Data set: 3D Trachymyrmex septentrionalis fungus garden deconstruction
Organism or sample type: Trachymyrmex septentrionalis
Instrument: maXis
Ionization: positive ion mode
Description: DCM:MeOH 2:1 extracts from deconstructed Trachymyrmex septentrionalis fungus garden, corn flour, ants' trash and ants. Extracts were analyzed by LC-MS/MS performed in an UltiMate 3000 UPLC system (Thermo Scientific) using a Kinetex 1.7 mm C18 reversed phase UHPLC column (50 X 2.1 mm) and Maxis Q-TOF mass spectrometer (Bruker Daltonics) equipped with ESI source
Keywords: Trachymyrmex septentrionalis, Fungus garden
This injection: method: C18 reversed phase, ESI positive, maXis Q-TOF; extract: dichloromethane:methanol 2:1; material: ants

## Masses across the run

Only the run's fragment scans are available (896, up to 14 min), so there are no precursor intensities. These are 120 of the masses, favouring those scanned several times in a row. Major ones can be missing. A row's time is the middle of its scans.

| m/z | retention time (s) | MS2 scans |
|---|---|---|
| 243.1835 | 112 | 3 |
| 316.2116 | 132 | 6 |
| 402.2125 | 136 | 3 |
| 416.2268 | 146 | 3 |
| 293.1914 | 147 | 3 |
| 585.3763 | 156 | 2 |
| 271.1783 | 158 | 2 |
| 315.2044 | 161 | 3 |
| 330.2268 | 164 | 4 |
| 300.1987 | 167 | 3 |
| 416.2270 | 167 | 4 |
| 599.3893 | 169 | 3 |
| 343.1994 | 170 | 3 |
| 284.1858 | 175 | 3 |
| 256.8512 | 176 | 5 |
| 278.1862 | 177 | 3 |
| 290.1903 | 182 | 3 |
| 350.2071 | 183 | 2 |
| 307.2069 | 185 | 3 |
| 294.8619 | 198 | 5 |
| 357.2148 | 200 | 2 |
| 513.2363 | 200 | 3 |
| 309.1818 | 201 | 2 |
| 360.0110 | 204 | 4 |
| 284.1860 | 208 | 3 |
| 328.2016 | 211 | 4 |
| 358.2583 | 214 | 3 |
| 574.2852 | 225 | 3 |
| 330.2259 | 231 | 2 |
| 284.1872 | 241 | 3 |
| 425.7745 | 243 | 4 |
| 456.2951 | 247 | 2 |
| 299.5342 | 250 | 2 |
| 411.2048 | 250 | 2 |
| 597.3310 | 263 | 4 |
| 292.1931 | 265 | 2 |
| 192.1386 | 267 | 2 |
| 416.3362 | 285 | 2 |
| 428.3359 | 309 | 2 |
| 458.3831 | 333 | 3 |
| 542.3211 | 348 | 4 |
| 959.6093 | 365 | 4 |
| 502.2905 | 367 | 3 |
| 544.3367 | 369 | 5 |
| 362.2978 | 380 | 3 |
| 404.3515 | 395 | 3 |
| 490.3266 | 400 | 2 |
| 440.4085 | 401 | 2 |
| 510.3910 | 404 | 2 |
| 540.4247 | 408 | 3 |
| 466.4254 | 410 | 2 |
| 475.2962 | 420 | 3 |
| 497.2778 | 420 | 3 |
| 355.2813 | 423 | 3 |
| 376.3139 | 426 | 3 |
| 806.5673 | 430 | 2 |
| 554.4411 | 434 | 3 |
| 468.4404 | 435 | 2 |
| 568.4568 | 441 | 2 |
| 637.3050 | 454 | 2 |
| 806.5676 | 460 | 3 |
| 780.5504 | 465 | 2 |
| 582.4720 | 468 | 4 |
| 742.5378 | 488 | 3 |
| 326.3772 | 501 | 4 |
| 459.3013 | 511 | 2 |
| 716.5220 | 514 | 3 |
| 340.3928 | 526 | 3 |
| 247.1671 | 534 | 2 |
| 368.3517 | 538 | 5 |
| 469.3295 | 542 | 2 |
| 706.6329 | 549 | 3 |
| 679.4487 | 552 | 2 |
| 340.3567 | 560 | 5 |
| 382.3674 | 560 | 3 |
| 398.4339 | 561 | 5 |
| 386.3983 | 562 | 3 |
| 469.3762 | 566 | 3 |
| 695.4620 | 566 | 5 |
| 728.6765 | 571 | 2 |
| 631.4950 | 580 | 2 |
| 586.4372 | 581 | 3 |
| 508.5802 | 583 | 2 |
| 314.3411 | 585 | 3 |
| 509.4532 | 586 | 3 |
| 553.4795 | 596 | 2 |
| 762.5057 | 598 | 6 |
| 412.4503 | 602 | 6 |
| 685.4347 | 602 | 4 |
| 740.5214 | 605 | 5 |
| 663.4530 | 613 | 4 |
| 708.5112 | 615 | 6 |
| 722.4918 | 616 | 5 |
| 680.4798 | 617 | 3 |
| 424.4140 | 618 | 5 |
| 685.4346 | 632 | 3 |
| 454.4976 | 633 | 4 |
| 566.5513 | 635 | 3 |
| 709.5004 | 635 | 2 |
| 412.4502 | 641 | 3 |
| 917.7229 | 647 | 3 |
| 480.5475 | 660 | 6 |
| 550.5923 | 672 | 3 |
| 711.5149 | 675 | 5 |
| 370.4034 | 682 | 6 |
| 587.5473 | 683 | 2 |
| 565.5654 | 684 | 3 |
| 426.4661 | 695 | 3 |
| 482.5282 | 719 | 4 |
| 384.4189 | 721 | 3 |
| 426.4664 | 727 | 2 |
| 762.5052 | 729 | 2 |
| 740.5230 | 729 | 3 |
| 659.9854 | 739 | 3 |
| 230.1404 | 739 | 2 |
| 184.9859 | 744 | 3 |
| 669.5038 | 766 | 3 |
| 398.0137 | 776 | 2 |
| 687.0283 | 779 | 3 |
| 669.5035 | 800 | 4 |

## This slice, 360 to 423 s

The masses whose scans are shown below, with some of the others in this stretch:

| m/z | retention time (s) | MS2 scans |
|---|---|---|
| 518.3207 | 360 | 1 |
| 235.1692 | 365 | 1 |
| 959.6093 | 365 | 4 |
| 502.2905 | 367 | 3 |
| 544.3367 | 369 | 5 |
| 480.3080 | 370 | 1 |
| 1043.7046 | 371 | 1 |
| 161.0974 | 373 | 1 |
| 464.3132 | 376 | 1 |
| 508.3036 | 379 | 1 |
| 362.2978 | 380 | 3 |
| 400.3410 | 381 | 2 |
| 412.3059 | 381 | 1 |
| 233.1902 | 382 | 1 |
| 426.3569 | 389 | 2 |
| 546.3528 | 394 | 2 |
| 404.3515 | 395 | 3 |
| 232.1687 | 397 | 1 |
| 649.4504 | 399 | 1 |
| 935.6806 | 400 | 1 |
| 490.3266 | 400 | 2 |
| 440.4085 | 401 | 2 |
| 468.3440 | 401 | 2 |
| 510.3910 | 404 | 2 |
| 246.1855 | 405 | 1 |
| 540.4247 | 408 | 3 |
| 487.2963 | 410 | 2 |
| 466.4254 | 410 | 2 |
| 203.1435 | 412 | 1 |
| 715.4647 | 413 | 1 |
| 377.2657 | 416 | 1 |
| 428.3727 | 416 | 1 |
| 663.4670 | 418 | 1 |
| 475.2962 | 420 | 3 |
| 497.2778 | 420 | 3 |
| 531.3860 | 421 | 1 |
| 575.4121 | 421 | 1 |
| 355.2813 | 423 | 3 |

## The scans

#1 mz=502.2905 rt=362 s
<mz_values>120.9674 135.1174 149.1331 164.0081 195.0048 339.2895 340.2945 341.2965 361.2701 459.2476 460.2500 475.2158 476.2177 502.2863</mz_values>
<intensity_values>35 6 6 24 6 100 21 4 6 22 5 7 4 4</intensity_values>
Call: C23H46NNaO7P+; most likely C23H46NO7P as [M+Na]+. No structure assigned. Class: Glycerophospholipids.
Peak formulas, by exact mass: m/z 502.2863 precursor; m/z 459.2476 C21H41NaO7P+ (C2H5N lost); m/z 361.2701 C21H38NaO3+; m/z 164.0081 C2H8NNaO4P+; m/z 149.1331 C11H17+; m/z 135.1174 C10H15+

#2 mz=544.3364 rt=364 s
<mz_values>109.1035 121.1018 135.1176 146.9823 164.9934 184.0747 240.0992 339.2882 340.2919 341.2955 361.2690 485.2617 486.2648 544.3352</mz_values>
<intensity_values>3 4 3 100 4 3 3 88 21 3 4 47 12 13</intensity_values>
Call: C26H52NNaO7P+; most likely C26H52NO7P as [M+Na]+. No structure assigned. Class: Glycerophospholipids.
Peak formulas, by exact mass: m/z 544.3352 precursor; m/z 164.9934 C2H7NaO5P+; m/z 146.9823 C2H5NaO4P+

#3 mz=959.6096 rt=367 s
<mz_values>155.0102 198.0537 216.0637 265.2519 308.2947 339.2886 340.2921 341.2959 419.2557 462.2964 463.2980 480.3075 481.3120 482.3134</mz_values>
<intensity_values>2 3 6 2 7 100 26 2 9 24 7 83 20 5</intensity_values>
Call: Elutes with scan 1, and the two masses fit one molecule, C23H46NO7P, as [M+Na]+ there and [2M+H]+ here. So this ion is probably C46H93N2O14P2+.
Peak formulas, by exact mass: m/z 339.2886 C21H39O3+; m/z 308.2947 C20H38NO+; m/z 216.0637 C5H15NO6P+

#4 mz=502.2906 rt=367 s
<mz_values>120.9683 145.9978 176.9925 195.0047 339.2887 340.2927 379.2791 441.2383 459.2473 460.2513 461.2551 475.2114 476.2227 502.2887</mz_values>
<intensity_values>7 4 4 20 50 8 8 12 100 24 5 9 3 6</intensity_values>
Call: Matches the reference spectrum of LPE 18:1: C23H46NO7P, ion [M+Na]+. Double-bond position and branching are not determined. (lysophosphatidylethanolamine).
Peak formulas, by exact mass: m/z 502.2887 precursor; m/z 459.2473 C21H41NaO7P+ (C2H5N lost); m/z 441.2383 C21H39NaO6P+ (C2H7NO lost); m/z 176.9925 C3H7NaO5P+; m/z 145.9978 C2H6NNaO3P+; m/z 120.9683 C2H2O4P+

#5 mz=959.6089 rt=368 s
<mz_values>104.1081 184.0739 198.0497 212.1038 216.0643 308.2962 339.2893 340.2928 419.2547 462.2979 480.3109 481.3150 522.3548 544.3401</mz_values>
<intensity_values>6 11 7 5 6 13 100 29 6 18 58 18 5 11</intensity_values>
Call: Appears at about the same time as scan 4, and the two masses fit one molecule, C23H46NO7P, as [M+Na]+ there and [2M+H]+ here. That would make the ion C46H93N2O14P2+.
Peak formulas, by exact mass: m/z 544.3401 C28H51NO7P+; m/z 462.2979 C23H45NO6P+; m/z 339.2893 C21H39O3+; m/z 308.2962 C20H38NO+; m/z 216.0643 C5H15NO6P+; m/z 212.1038 C7H19NO4P+; m/z 184.0739 C5H15NO4P+; m/z 104.1081 C5H14NO+

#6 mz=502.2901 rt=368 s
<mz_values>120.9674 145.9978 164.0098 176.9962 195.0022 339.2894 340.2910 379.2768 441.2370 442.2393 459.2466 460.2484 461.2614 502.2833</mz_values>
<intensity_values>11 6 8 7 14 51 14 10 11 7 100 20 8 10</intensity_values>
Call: Tentative: LPE 18:1 (C23H46NO7P, [M+Na]+). The chain is known only by its carbons and double bonds. Class: lysophosphatidylethanolamine.
Peak formulas, by exact mass: m/z 459.2466 C21H41NaO7P+ (C2H5N lost); m/z 441.2370 C21H39NaO6P+ (C2H7NO lost); m/z 195.0022 C3H9NaO6P+; m/z 164.0098 C2H8NNaO4P+; m/z 145.9978 C2H6NNaO3P+

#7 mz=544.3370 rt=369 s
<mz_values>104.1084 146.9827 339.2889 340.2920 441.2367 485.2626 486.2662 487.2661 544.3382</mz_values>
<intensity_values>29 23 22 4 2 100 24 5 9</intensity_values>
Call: C26H52NNaO7P+; most likely C26H52NO7P as [M+Na]+. No structure assigned. Class: Glycerophospholipids.
Peak formulas, by exact mass: m/z 544.3382 precursor; m/z 485.2626 C23H43NaO7P+ (C3H9N lost); m/z 146.9827 C2H5NaO4P+; m/z 104.1084 C5H14NO+

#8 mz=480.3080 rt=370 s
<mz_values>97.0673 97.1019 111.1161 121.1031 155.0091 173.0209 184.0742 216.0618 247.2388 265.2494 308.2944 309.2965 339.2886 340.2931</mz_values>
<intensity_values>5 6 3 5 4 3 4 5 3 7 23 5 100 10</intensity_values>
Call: Comes out with scan 4, and together they fit one molecule, C23H46NO7P, as [M+Na]+ there and [M+H]+ here. lysophosphatidylethanolamine; LPE 18:1; C23H46NO7P; [M+H]+.
Peak formulas, by exact mass: m/z 339.2886 C21H39O3+; m/z 308.2944 C20H38NO+; m/z 97.1019 C7H13+

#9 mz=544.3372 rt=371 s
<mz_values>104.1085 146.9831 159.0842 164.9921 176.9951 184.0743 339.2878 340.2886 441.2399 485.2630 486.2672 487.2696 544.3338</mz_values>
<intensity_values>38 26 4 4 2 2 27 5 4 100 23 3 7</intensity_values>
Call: Composition C26H52NNaO7P+; not identified further. Class: Glycerophospholipids.
Peak formulas, by exact mass: m/z 544.3338 precursor; m/z 485.2630 C23H43NaO7P+ (C3H9N lost); m/z 441.2399 C21H39NaO6P+; m/z 339.2878 C19H40NaO3+; m/z 146.9831 C2H5NaO4P+; m/z 104.1085 C5H14NO+

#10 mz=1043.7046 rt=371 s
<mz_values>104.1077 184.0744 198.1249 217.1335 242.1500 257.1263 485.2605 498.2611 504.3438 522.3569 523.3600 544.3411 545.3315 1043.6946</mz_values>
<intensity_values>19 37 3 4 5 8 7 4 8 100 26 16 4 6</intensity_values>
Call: Elutes with scan 2, and together they fit one molecule, C26H52NO7P, as [M+Na]+ there and [2M+H]+ here. So this ion is probably C52H105N2O14P2+.

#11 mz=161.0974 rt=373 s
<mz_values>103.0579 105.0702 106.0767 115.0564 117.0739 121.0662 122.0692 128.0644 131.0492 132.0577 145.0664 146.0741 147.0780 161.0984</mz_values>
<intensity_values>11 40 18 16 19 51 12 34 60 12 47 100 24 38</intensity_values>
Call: Composition C11H13O+; not identified further.
Peak formulas, by exact mass: m/z 161.0984 precursor; m/z 146.0741 C10H10O+•; m/z 145.0664 C10H9O+ (CH4 lost); m/z 132.0577 C9H8O+•; m/z 131.0492 C9H7O+ (C2H6 lost); m/z 121.0662 C8H9O+ (C3H4 lost); m/z 105.0702 C8H9+ (C3H4O lost)

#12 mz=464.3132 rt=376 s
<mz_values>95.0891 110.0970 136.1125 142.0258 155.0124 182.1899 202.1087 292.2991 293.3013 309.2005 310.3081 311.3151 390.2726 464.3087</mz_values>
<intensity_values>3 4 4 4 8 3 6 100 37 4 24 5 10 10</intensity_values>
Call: C23H47NO6P+; most likely C23H46NO6P as [M+H]+. No structure assigned. Class: Glycerophospholipids.
Candidates for C23H46NO6P [M+H]+, with the chance of each: CCCCCC=CCC=CCCCCCCCCNCCOP(=O)(O)OCC(O)CO (in silico): 14%; other: 86%
Peak formulas, by exact mass: m/z 292.2991 C20H38N+; m/z 136.1125 C9H14N+

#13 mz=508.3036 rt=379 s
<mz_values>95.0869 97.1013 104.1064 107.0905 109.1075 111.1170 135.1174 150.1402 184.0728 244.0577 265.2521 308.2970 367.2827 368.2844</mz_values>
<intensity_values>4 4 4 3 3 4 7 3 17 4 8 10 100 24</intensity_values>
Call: Composition C24H47NO8P+; not identified further.

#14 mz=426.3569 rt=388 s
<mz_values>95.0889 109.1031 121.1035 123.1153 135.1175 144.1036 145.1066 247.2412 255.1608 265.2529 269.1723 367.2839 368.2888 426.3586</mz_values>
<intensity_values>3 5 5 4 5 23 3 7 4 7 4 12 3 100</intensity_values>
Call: Composition C25H48NO4+; not identified further. Class: Fatty Acyls.
Peak formulas, by exact mass: m/z 426.3586 precursor; m/z 367.2839 C22H39O4+ (C3H9N lost); m/z 265.2529 C18H33O+; m/z 255.1608 C14H23O4+; m/z 247.2412 C18H31+; m/z 144.1036 C7H14NO2+; m/z 135.1175 C10H15+

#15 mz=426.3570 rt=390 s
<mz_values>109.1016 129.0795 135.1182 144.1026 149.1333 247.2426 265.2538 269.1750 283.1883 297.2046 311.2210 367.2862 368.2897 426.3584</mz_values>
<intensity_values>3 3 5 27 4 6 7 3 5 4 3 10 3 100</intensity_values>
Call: Composition C25H48NO4+; not identified further. Class: Fatty Acyls.
Peak formulas, by exact mass: m/z 426.3584 precursor; m/z 367.2862 C22H39O4+ (C3H9N lost); m/z 311.2210 C18H31O4+; m/z 269.1750 C15H25O4+; m/z 265.2538 C18H33O+; m/z 247.2426 C18H31+; m/z 149.1333 C11H17+; m/z 144.1026 C7H14NO2+; m/z 135.1182 C10H15+; m/z 109.1016 C8H13+

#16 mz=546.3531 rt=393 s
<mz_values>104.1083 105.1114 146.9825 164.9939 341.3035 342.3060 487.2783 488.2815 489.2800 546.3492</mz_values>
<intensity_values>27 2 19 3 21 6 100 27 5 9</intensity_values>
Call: Lipid LPC 18:0 (C26H54NO7P, [M+Na]+), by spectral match. Class: lysophosphatidylcholine.
Peak formulas, by exact mass: m/z 546.3492 precursor; m/z 487.2783 C23H45NaO7P+ (C3H9N lost); m/z 146.9825 C2H5NaO4P+; m/z 104.1083 C5H14NO+

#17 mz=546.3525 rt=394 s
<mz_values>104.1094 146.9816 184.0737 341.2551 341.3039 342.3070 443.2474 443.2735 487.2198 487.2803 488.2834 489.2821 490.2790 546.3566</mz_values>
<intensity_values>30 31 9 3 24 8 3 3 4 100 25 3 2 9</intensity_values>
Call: C26H54NO7P, [M+Na]+: LPC 18:0 or an isomer (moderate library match). Belongs to lysophosphatidylcholine.
Peak formulas, by exact mass: m/z 546.3566 precursor; m/z 487.2803 C23H45NaO7P+ (C3H9N lost); m/z 341.3039 C21H41O3+; m/z 146.9816 C2H5NaO4P+

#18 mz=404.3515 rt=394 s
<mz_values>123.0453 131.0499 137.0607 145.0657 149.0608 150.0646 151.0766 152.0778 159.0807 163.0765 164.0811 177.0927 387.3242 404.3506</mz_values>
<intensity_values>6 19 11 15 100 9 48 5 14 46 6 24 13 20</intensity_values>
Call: Composition C26H46NO2+; not identified further. Class: Carboxylic acids and derivatives.
Peak formulas, by exact mass: m/z 404.3506 precursor; m/z 387.3242 C26H43O2+ (NH3 lost); m/z 177.0927 C11H13O2+; m/z 163.0765 C10H11O2+; m/z 159.0807 C11H11O+; m/z 151.0766 C9H11O2+; m/z 149.0608 C9H9O2+; m/z 145.0657 C10H9O+; m/z 137.0607 C8H9O2+; m/z 131.0499 C9H7O+; m/z 123.0453 C7H7O2+

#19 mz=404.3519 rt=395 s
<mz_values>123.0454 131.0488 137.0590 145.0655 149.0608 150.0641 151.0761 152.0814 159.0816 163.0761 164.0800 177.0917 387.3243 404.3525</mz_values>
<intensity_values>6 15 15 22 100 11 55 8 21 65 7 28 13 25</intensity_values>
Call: Composition C26H46NO2+; not identified further. Class: Carboxylic acids and derivatives.
Peak formulas, by exact mass: m/z 404.3525 precursor; m/z 387.3243 C26H43O2+ (NH3 lost); m/z 177.0917 C11H13O2+; m/z 163.0761 C10H11O2+; m/z 159.0816 C11H11O+; m/z 151.0761 C9H11O2+; m/z 149.0608 C9H9O2+; m/z 145.0655 C10H9O+; m/z 137.0590 C8H9O2+; m/z 131.0488 C9H7O+; m/z 123.0454 C7H7O2+

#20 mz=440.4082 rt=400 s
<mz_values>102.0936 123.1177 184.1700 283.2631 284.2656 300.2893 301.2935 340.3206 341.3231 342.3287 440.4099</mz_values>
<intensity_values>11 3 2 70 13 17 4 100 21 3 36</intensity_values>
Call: C27H54NO3+; most likely C27H53NO3 as [M+H]+. No structure assigned.
Candidates for C27H53NO3 [M+H]+, with the chance of each: CCCCCCCCCCCCCCCC(=O)OCCN1C(C)(C)CC(O)CC1(C)C (in silico): 20%; other: 80%
Peak formulas, by exact mass: m/z 440.4099 precursor; m/z 340.3206 C21H42NO2+; m/z 300.2893 C18H38NO2+; m/z 283.2631 C18H35O2+

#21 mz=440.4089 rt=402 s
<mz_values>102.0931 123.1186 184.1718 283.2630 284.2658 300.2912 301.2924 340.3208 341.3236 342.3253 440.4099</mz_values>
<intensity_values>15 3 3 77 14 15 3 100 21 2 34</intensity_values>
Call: C27H54NO3+; most likely C27H53NO3 as [M+H]+. No structure assigned.
Candidates for C27H53NO3 [M+H]+, with the chance of each: CCCCCCCCCCCCCCCC(=O)OCCN1C(C)(C)CC(O)CC1(C)C (in silico): 20%; other: 80%
Peak formulas, by exact mass: m/z 440.4099 precursor; m/z 340.3208 C21H42NO2+; m/z 300.2912 C18H38NO2+; m/z 283.2630 C18H35O2+

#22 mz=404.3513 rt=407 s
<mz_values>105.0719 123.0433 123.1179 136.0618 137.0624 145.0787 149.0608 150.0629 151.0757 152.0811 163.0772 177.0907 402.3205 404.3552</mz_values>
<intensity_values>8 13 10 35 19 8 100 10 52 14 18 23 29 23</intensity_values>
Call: Composition C26H46NO2+; not identified further.
Peak formulas, by exact mass: m/z 404.3552 precursor; m/z 177.0907 C11H13O2+; m/z 163.0772 C10H11O2+; m/z 151.0757 C9H11O2+; m/z 149.0608 C9H9O2+; m/z 123.1179 C9H15+; m/z 123.0433 C7H7O2+

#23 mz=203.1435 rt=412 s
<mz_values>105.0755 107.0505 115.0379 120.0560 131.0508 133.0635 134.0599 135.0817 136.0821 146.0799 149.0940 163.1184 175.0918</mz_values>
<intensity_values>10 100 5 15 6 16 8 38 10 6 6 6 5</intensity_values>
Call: C14H19O+; most likely C14H18O as [M+H]+. No structure assigned. This scan alone may not settle the call.
Peak formulas, by exact mass: m/z 135.0817 C9H11O+ (C5H8 lost); m/z 131.0508 C9H7O+ (C5H12 lost); m/z 107.0505 C7H7O+ (C7H12 lost)

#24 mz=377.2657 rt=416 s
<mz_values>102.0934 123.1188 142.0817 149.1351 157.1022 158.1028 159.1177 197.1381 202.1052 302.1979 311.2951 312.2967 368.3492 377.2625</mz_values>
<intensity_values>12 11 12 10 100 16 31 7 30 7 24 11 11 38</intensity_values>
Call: Probably MG 18:2, C21H38O4, as [M+Na]+. This ion alone may not settle the call.
Peak formulas, by exact mass: m/z 159.1177 C12H15+; m/z 157.1022 C12H13+

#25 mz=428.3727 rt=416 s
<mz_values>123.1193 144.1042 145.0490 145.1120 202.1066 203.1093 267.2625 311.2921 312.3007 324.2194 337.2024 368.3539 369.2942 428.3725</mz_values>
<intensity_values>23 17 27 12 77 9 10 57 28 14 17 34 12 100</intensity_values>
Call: Composition C25H50NO4+; not identified further.

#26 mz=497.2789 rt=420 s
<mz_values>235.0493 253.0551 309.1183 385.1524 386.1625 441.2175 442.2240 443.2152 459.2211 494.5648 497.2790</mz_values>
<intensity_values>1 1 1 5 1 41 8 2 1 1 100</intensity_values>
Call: [M+H]+ of C24H40N4O5S; best candidate, uncertain: Cc1c(C)c(S(=O)(=O)NC(N)=NCCCC(N)C(=O)OC(C)(C)C)c(C)c2c1OC(C)(C)CC2. This scan alone may not settle the call.
Candidates for C24H40N4O5S [M+H]+, with the chance of each: Cc1c(C)c(S(=O)(=O)NC(N)=NCCCC(N)C(=O)OC(C)(C)C)c(C)c2c1OC(C)(C)CC2: 54%; other: 46%
Peak formulas, by exact mass: m/z 497.2790 precursor; m/z 442.2240 C20H34N4O5S+•; m/z 441.2175 C20H33N4O5S+ (C4H8 lost); m/z 385.1524 C16H25N4O5S+

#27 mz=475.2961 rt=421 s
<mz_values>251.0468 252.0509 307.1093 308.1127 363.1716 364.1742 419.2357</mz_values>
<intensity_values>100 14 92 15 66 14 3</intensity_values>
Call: C28H44O4P+; most likely C28H43O4P as [M+H]+. No structure assigned. Class: Organic phosphoric acids and derivatives.
Peak formulas, by exact mass: m/z 363.1716 C20H28O4P+; m/z 307.1093 C16H20O4P+; m/z 251.0468 C12H12O4P+

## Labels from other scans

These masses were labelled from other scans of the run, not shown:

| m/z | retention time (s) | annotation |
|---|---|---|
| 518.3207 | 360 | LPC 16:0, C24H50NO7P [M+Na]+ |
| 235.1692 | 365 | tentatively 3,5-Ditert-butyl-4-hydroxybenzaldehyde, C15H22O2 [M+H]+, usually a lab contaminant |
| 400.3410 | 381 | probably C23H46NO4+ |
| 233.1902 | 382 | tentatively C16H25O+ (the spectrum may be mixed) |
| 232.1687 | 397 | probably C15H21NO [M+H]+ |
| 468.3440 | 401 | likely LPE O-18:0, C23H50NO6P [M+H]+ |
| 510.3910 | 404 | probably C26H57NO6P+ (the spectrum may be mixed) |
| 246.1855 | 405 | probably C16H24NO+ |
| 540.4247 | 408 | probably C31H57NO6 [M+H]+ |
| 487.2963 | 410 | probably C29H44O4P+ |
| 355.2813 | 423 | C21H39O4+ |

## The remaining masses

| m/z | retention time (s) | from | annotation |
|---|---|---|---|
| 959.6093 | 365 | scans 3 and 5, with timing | probably [2M+H]+ of the molecule that gives 480.3080 (LPE 18:1) |
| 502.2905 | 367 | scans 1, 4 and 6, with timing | probably [M+Na]+ of the molecule that gives 480.3080 (LPE 18:1) |
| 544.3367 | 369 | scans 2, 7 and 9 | probably C26H52NO7P [M+Na]+ |
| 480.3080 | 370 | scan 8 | LPE 18:1, C23H46NO7P [M+H]+ |
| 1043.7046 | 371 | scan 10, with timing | probably [2M+H]+ of the molecule that gives 544.3367 (C26H52NO7P) |
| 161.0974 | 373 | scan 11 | C11H13O+ |
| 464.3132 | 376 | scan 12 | probably C23H46NO6P [M+H]+ |
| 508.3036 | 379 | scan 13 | probably C24H47NO8P+ |
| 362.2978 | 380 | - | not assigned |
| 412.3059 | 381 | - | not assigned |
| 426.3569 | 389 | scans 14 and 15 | C25H48NO4+ |
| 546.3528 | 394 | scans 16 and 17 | putatively LPC 18:0, C26H54NO7P [M+Na]+ |
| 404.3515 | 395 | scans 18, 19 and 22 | C26H46NO2+ |
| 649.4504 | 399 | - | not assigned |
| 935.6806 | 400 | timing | probably [2M+H]+ of the molecule that gives 468.3440 (likely LPE O-18:0) |
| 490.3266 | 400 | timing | probably [M+Na]+ of the molecule that gives 468.3440 (likely LPE O-18:0) |
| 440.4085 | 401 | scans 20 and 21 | probably C27H53NO3 [M+H]+ |
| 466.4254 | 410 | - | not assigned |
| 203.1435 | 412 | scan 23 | probably C14H18O [M+H]+ |
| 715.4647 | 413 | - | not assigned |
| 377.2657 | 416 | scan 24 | likely MG 18:2, C21H38O4 [M+Na]+ |
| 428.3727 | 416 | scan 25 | probably C25H50NO4+ |
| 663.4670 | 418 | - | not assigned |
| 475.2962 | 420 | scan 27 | probably C28H43O4P [M+H]+ |
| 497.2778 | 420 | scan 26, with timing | tentatively Cc1c(C)c(S(=O)(=O)NC(N)=NCCCC(N)C(=O)OC(C)(C)C)c(C)c2c1OC(C)(C)CC2, C24H40N4O5S [M+H]+, though it may just be [M+Na]+ of the molecule that gives 475.2962 (C28H43O4P) |
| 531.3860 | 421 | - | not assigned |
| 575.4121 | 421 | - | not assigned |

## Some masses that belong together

- At 369 s, 2 masses probably come from one molecule, C26H52NO7P: 544.3367 [M+Na]+ and 1043.7046 [2M+H]+.
- At 370 s, 3 masses probably come from one molecule, LPE 18:1 (C23H46NO7P): 480.3080 [M+H]+, 502.2905 [M+Na]+ and 959.6093 [2M+H]+.
- At 401 s, 3 masses probably come from one molecule, likely LPE O-18:0 (C23H50NO6P): 468.3440 [M+H]+, 490.3266 [M+Na]+ and 935.6806 [2M+H]+.